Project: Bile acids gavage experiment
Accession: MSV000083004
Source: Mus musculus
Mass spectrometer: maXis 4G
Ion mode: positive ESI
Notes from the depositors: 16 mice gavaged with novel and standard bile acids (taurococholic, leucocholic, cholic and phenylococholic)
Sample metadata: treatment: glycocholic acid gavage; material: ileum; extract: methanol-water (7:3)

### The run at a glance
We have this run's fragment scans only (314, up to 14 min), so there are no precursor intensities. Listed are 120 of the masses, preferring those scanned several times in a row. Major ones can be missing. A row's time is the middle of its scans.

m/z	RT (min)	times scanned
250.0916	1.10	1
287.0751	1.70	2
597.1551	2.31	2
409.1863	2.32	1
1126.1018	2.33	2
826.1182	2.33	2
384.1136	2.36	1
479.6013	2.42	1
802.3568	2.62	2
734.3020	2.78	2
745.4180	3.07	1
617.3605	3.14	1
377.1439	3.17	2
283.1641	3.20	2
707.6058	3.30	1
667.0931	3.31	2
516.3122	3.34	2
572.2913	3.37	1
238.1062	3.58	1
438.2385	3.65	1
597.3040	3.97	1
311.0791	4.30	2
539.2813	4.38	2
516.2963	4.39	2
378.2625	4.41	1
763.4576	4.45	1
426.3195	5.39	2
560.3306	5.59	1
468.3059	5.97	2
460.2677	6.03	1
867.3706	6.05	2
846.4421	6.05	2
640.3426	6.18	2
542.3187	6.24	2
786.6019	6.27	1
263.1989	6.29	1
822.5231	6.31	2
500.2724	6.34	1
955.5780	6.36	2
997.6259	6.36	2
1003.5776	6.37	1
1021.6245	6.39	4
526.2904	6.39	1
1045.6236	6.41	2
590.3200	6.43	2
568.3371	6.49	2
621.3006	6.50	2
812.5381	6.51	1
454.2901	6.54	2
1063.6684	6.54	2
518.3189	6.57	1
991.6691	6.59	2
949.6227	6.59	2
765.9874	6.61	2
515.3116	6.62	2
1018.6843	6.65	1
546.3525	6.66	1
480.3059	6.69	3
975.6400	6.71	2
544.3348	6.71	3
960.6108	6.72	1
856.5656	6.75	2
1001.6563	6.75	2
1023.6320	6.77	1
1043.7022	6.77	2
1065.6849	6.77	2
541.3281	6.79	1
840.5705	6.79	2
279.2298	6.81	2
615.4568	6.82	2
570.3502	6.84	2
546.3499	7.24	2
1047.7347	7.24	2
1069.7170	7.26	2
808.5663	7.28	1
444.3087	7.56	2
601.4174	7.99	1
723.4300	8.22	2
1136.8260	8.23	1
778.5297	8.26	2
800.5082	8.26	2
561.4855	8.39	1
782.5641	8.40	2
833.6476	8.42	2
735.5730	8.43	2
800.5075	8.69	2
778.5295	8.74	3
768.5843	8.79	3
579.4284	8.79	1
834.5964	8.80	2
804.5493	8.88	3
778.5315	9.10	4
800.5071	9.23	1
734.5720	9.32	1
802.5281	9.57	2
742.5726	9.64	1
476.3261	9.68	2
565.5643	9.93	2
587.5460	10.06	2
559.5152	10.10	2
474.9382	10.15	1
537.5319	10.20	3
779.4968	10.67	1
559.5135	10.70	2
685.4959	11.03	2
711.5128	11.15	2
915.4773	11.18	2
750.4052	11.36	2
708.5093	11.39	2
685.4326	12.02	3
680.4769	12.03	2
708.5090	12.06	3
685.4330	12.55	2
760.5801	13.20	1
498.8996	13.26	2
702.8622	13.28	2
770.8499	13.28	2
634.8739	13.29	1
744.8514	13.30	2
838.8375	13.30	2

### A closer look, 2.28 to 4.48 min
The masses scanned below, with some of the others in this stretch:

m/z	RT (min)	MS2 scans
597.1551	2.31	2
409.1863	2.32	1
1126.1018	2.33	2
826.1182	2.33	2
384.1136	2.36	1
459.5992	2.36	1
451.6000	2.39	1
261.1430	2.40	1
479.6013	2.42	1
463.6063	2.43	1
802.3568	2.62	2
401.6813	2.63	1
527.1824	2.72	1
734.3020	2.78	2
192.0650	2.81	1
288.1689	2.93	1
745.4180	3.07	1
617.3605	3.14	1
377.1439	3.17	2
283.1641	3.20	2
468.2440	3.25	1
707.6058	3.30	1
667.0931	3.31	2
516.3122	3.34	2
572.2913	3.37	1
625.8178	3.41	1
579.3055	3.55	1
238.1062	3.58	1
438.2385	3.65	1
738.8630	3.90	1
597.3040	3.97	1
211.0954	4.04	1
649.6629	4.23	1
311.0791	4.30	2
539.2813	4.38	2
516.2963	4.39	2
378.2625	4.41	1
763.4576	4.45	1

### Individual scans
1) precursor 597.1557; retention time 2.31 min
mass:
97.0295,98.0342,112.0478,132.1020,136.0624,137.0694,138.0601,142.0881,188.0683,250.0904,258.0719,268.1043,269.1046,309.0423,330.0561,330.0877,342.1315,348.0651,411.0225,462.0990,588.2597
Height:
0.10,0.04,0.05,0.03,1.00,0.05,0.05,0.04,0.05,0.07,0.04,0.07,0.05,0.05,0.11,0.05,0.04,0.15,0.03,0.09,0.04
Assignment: Ion C20H26N10O10P+, likely [M+H]+ of C20H25N10O10P; structure open. A better scan would help confirm this. (p = 0.70).
Ranked candidates for C20H25N10O10P [M+H]+: Nc1ncnc2c1ncn2C1OC(COP(=O)(O)OC2C(CO)OC(n3cnc4c(N)ncnc43)C2O)C(O)C1O (15%); Nc1ncnc2c1ncn2C1OC(COP(=O)(O)OC2C(O)C(CO)OC2n2cnc3c(N)ncnc32)C(O)C1O (13%); Nc1ncnc2c1ncn2C1OC(COP(=O)(O)OCC2OC(n3cnc4c(N)ncnc43)C(O)C2O)C(O)C1O (4%); Nc1ncnc2c1ncn2C1OC(CO)C(OP(=O)(O)OC2C(CO)OC(n3cnc4c(N)ncnc43)C2O)C1O (4%); not listed (64%)

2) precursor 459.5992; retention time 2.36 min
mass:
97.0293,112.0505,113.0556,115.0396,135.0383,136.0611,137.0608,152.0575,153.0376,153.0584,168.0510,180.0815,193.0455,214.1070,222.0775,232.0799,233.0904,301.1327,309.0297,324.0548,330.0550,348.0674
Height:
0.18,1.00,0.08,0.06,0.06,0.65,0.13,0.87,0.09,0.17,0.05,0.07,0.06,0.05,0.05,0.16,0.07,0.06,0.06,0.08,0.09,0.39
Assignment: Low-mass fragments fit 115.0396 C5H7O3+, 97.0293 C5H5O2+. No confident formula. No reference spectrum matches.

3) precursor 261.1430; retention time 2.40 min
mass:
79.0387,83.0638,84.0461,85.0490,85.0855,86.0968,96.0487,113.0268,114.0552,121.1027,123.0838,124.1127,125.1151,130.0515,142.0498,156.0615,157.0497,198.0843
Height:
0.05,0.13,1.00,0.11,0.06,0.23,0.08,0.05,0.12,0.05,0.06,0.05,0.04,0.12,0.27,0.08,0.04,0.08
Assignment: Best ion formula, uncertain: C11H21N2O5+. Much of the strong signal is not assigned to this ion.

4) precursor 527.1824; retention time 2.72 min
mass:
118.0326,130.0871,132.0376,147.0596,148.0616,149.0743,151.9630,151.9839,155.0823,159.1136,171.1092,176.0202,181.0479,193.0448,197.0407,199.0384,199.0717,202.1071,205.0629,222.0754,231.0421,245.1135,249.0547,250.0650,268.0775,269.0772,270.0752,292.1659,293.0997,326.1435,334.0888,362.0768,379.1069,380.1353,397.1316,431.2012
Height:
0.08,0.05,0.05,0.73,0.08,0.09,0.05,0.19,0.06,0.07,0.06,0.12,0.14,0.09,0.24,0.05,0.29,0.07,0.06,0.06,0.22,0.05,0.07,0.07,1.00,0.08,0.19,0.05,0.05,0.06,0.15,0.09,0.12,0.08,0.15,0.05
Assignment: Ion C19H35N4O9S2+, likely [M+H]+ of C19H34N4O9S2; structure open. (p = 0.84). Likely class: Carboxylic acids and derivatives. A better scan would help confirm this.
Ranked candidates for C19H34N4O9S2 [M+H]+: CC(C)(CO)C(O)C(=O)NCCC(=O)NCCSSCC(NC(=O)CCC(N)C(=O)O)C(=O)O (in silico) (17%); not listed (83%)
Assigned peaks: 292.1659: C15H22N3O3+; 222.0754: C11H12NO4+; 202.1071: C9H16NO4+; 199.0717: C8H11N2O4+; 193.0448: C5H9N2O6+; 181.0479: C7H7N3O3+•; 176.0202: C6H10NOS2+; 159.1136: C7H15N2O2+; 155.0823: C7H11N2O2+; 151.9839: C3H6NO2S2+; 149.0743: C5H13N2OS+; 147.0596: C5H11N2OS+; 130.0871: C6H12NO2+; 118.0326: C4H8NOS+

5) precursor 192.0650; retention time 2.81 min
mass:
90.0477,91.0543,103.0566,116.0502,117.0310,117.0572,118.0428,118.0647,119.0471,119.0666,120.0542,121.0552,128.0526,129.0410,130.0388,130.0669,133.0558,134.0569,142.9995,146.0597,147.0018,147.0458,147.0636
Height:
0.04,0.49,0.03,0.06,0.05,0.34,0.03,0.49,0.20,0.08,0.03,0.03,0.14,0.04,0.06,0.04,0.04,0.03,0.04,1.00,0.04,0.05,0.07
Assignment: Ion C10H10NO3+, likely [M+H]+ of C10H9NO3; structure open. A better scan would help confirm this. (p = 0.79).
Assigned peaks: 146.0597: C9H8NO+ (CH2O2 lost); 118.0647: C8H8N+ (C2H2O3 lost); 117.0572: C8H7N+•; 116.0502: C8H6N+ (C2H4O3 lost); 91.0543: C7H7+

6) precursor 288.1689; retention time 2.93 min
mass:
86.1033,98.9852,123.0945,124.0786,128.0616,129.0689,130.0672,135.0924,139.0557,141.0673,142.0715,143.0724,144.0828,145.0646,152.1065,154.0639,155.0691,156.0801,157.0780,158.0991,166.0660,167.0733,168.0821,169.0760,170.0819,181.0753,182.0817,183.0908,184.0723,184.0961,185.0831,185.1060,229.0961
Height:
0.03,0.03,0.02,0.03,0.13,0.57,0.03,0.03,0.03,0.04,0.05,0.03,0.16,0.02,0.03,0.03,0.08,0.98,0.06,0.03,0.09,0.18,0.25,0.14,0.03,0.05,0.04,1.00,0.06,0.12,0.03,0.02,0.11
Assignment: Losses from the precursor: C3H9N to 229.0961. Low-mass fragments fit 156.0801 C11H10N+. No confident formula. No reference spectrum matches.

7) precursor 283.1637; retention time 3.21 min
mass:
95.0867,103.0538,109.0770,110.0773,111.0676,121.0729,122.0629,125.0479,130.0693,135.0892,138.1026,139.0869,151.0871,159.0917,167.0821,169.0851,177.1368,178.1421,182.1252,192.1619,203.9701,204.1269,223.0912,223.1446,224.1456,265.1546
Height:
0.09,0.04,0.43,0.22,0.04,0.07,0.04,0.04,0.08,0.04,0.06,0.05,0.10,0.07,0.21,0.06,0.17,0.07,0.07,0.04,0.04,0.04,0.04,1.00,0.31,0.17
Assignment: Best ion formula, uncertain: C14H23N2O4+. (p = 0.53).
Assigned peaks: 265.1546: C14H21N2O3+ (H2O lost); 223.1446: C12H19N2O2+ (C2H4O2 lost); 167.0821: C8H11N2O2+; 151.0871: C8H11N2O+; 139.0869: C7H11N2O+; 109.0770: C6H9N2+

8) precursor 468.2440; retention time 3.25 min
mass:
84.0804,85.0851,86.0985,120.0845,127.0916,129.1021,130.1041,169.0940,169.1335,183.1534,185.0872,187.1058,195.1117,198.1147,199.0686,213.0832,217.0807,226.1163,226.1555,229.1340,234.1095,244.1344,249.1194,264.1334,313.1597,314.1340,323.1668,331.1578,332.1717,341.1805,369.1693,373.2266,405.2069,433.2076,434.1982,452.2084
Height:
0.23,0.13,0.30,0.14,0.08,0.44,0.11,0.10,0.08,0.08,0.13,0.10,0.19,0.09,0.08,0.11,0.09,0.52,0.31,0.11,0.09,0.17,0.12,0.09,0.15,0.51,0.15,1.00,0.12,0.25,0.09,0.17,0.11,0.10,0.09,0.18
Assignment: Losses from the precursor: H2O + NH3 to 433.2076. Low-mass fragments fit 84.0804 C5H10N+. Often a marker: 84.0804 (lysine or pipecolate immonium); isomers are possible. No confident formula. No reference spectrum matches.

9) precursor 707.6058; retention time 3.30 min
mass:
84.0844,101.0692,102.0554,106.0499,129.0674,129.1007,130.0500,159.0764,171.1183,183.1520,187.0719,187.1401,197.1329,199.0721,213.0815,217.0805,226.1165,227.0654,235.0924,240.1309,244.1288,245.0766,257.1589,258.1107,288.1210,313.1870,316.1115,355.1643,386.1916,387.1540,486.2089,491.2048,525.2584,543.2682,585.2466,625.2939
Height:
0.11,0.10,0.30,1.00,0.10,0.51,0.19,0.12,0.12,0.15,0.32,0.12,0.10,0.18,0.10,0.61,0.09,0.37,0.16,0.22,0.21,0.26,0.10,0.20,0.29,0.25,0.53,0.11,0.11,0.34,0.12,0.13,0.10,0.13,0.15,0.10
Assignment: Low-mass fragments fit 159.0764 C6H11N2O3+, 130.0500 C5H8NO3+, 106.0499 C3H8NO3+, 102.0554 C4H8NO2+. No confident formula. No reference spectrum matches.

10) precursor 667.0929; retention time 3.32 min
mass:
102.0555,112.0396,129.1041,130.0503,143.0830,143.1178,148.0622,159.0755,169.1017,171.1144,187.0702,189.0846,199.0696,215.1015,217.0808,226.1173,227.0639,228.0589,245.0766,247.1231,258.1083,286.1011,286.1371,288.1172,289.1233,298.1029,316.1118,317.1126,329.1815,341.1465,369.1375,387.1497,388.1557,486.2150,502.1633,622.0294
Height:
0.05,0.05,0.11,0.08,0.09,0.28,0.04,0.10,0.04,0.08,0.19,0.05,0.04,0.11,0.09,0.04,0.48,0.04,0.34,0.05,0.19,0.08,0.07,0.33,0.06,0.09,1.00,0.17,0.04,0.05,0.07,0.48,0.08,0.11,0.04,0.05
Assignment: Low-mass fragments fit 159.0755 C6H11N2O3+, 130.0503 C5H8NO3+. No confident formula. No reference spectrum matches.

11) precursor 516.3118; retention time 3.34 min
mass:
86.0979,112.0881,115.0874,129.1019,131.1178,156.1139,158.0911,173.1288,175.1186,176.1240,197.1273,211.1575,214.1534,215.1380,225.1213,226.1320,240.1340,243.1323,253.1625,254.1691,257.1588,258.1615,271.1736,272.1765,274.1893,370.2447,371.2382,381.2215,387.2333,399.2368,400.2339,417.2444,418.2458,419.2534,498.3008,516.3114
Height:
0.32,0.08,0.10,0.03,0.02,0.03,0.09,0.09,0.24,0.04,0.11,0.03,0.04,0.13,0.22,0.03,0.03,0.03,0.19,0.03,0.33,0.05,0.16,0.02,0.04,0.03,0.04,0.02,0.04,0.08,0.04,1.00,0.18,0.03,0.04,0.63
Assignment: Ion C22H42N7O7+, likely [M+H]+ of C22H41N7O7; structure open. (p = 0.88).
Assigned peaks: 516.3114: C22H42N7O7+ precursor; 417.2444: C17H33N6O6+ (C5H9NO lost); 271.1736: C7H23N6O5+; 257.1588: C9H19N7O2+•; 253.1625: C7H21N6O4+; 197.1273: C8H15N5O+•; 175.1186: C6H15N4O2+; 173.1288: C8H17N2O2+; 115.0874: C5H11N2O+

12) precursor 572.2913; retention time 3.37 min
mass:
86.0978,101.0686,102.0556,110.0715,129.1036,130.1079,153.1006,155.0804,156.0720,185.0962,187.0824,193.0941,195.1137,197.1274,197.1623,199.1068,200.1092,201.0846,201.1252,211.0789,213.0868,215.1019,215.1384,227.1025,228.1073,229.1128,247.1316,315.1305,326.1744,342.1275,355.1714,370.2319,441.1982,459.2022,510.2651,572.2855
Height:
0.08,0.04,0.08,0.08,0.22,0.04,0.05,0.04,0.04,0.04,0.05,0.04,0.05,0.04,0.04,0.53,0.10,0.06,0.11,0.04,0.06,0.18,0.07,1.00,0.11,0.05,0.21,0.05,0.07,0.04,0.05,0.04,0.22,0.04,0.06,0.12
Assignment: Best ion formula, uncertain: C25H42N5O10+. A better scan would help confirm this. (p = 0.69).
Assigned peaks: 441.1982: C19H29N4O8+; 355.1714: C13H27N2O9+; 315.1305: C12H19N4O6+; 227.1025: C10H15N2O4+; 215.1384: C10H19N2O3+; 215.1019: C9H15N2O4+; 213.0868: C9H13N2O4+; 201.1252: C12H15N3+•; 199.1068: C9H15N2O3+; 195.1137: C10H15N2O2+; 187.0824: C6H11N4O3+; 110.0715: C5H8N3+; 102.0556: C4H8NO2+

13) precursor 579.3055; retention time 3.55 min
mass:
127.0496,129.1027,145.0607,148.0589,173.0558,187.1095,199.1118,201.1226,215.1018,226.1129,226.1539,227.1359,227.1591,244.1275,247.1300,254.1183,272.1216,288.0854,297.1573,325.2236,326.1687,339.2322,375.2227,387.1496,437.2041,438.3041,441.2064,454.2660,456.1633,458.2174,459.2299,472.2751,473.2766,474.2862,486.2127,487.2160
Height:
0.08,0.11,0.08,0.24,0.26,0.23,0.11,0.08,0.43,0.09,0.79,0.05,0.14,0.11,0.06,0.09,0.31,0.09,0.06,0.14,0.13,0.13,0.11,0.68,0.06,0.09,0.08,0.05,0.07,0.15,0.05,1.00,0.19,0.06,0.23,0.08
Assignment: Low-mass fragments fit 145.0607 C5H9N2O3+, 129.1027 C6H13N2O+, 127.0496 C5H7N2O2+. No confident formula. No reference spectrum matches.

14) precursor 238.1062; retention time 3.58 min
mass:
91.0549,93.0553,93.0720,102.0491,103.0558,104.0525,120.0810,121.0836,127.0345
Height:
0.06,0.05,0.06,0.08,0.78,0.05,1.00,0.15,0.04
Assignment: Ion C12H16NO4+, likely [M+H]+ of C12H15NO4; structure open. A better scan would help confirm this. (p = 0.87).
Assigned peaks: 120.0810: C8H10N+; 93.0553: C3H9O3+; 91.0549: C7H7+

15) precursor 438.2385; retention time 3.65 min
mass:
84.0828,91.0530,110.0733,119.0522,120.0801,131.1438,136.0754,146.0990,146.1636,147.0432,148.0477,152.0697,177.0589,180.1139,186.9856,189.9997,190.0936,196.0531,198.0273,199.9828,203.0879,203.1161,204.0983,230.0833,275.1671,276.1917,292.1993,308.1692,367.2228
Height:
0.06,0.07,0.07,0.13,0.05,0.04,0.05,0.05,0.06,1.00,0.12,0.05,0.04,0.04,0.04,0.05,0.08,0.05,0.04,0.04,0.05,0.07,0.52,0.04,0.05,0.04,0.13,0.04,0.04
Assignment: [M+H]+ of C25H31N3O4; best candidate, uncertain: Dicoumaroyl Spermidine, O=C(C=Cc1ccc(O)cc1)NCCCCNCCCNC(=O)C=Cc1ccc(O)cc1. (p = 0.53).
Ranked candidates for C25H31N3O4 [M+H]+: Dicoumaroyl Spermidine, O=C(C=Cc1ccc(O)cc1)NCCCCNCCCNC(=O)C=Cc1ccc(O)cc1 (53%); O=C1CC(c2ccc(O)cc2)NCCCN(C(=O)C=Cc2ccc(O)cc2)CCCCN1 (3%); not listed (44%)
Assigned peaks: 204.0983: C7H14N3O4+; 180.1139: C9H14N3O+; 152.0697: C8H10NO2+; 147.0432: C9H7O2+; 136.0754: C8H10NO+; 131.1438: C8H19O+; 120.0801: C8H10N+

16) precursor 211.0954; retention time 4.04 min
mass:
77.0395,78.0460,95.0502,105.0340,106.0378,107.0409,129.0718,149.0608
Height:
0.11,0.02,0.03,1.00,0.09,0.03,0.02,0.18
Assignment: Likely 2-(2-Hydroxyethoxy)ethyl benzoate, O=C(OCCOCCO)c1ccccc1 (C11H14O4, [M+H]+). (p = 0.72). Likely class: Benzene and substituted derivatives.
Ranked candidates for C11H14O4 [M+H]+: 2-(2-Hydroxyethoxy)ethyl benzoate, O=C(OCCOCCO)c1ccccc1 (72%); not listed (28%)
Assigned peaks: 105.0340: C7H5O+ benzoyl; 77.0395: C6H5+ phenyl

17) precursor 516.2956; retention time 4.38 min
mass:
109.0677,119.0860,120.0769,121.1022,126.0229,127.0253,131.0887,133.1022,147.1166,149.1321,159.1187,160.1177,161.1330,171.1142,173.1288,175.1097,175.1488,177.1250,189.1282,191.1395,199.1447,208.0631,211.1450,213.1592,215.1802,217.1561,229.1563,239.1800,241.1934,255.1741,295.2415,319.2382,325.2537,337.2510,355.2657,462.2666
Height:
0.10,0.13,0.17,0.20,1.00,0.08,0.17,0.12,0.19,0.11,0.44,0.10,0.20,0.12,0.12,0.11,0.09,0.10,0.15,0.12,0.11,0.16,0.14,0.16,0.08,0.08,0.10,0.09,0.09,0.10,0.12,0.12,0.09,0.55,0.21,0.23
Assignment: Ion C26H46NO7S+, likely [M+H]+ of C26H45NO7S; structure open. (p = 0.89). Likely class: Steroids and steroid derivatives.
Assigned peaks: 462.2666: C26H40NO4S+ (3 H2O lost); 355.2657: C21H39O2S+; 337.2510: C24H33O+; 325.2537: C23H33O+; 255.1741: C18H23O+; 239.1800: C18H23+; 215.1802: C16H23+; 208.0631: C7H14NO4S+; 189.1282: C13H17O+; 175.1488: C13H19+; 161.1330: C12H17+; 149.1321: C11H17+; 147.1166: C11H15+; 131.0887: C7H15S+; 126.0229: C2H8NO3S+; 121.1022: C9H13+; 119.0860: C9H11+

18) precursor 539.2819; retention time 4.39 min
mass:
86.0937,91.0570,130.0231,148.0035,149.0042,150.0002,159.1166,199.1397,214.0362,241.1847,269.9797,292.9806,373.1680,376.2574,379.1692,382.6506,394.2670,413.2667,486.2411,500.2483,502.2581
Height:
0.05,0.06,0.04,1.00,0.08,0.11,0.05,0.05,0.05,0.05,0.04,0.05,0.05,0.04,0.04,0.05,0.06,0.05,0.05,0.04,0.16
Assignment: [M+Na]+ of C26H45NO7S; probably Taurocholic acid, CC(CCC(=O)NCCS(=O)(=O)O)C1CCC2C3C(O)CC4CC(O)CCC4(C)C3CC(O)C12C or a near isomer. What was isolated is the M+1 isotope of that ion. (p = 0.71)

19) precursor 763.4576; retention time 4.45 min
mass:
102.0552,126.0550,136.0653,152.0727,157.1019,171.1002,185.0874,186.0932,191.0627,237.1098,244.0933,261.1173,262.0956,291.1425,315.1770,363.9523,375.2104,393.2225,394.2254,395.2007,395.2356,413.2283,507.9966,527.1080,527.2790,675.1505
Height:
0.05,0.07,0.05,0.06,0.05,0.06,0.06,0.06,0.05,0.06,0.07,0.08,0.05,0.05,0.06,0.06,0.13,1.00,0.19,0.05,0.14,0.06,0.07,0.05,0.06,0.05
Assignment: Best ion formula, uncertain: C40H68NaO12+. (p = 0.80).
Assigned peaks: 395.2007: C28H27O2+; 315.1770: C14H28NaO6+; 237.1098: C11H18NaO4+; 157.1019: C12H13+

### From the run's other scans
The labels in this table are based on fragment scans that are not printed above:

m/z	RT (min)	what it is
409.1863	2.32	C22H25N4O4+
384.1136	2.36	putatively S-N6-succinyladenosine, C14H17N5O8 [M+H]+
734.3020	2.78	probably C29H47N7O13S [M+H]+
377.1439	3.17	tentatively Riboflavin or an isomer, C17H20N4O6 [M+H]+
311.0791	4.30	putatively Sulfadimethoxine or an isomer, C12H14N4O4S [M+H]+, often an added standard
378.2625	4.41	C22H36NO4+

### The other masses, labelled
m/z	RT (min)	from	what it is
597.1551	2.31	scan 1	probably C20H25N10O10P [M+H]+
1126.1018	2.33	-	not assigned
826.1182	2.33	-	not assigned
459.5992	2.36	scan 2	not assigned
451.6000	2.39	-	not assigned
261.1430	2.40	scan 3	tentatively C11H21N2O5+ (the spectrum may be mixed)
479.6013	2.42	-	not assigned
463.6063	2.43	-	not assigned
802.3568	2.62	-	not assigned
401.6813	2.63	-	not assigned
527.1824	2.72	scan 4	probably C19H34N4O9S2 [M+H]+
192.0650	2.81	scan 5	probably C10H9NO3 [M+H]+
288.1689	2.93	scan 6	not assigned
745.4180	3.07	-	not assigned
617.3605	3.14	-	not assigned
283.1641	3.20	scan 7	tentatively C14H23N2O4+
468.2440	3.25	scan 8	not assigned
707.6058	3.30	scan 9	not assigned
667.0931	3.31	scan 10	not assigned
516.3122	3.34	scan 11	probably C22H41N7O7 [M+H]+
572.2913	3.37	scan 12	tentatively C25H42N5O10+
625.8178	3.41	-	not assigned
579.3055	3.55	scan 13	not assigned
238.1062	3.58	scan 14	probably C12H15NO4 [M+H]+
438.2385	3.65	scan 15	tentatively Dicoumaroyl Spermidine, C25H31N3O4 [M+H]+
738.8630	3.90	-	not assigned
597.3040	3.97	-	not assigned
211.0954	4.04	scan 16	likely 2-(2-Hydroxyethoxy)ethyl benzoate, C11H14O4 [M+H]+, usually a lab contaminant
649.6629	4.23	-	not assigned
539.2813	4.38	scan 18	perhaps an isotope peak of C26H45NNaO7S+
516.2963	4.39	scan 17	probably C26H45NO7S [M+H]+
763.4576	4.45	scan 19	tentatively C40H68NaO12+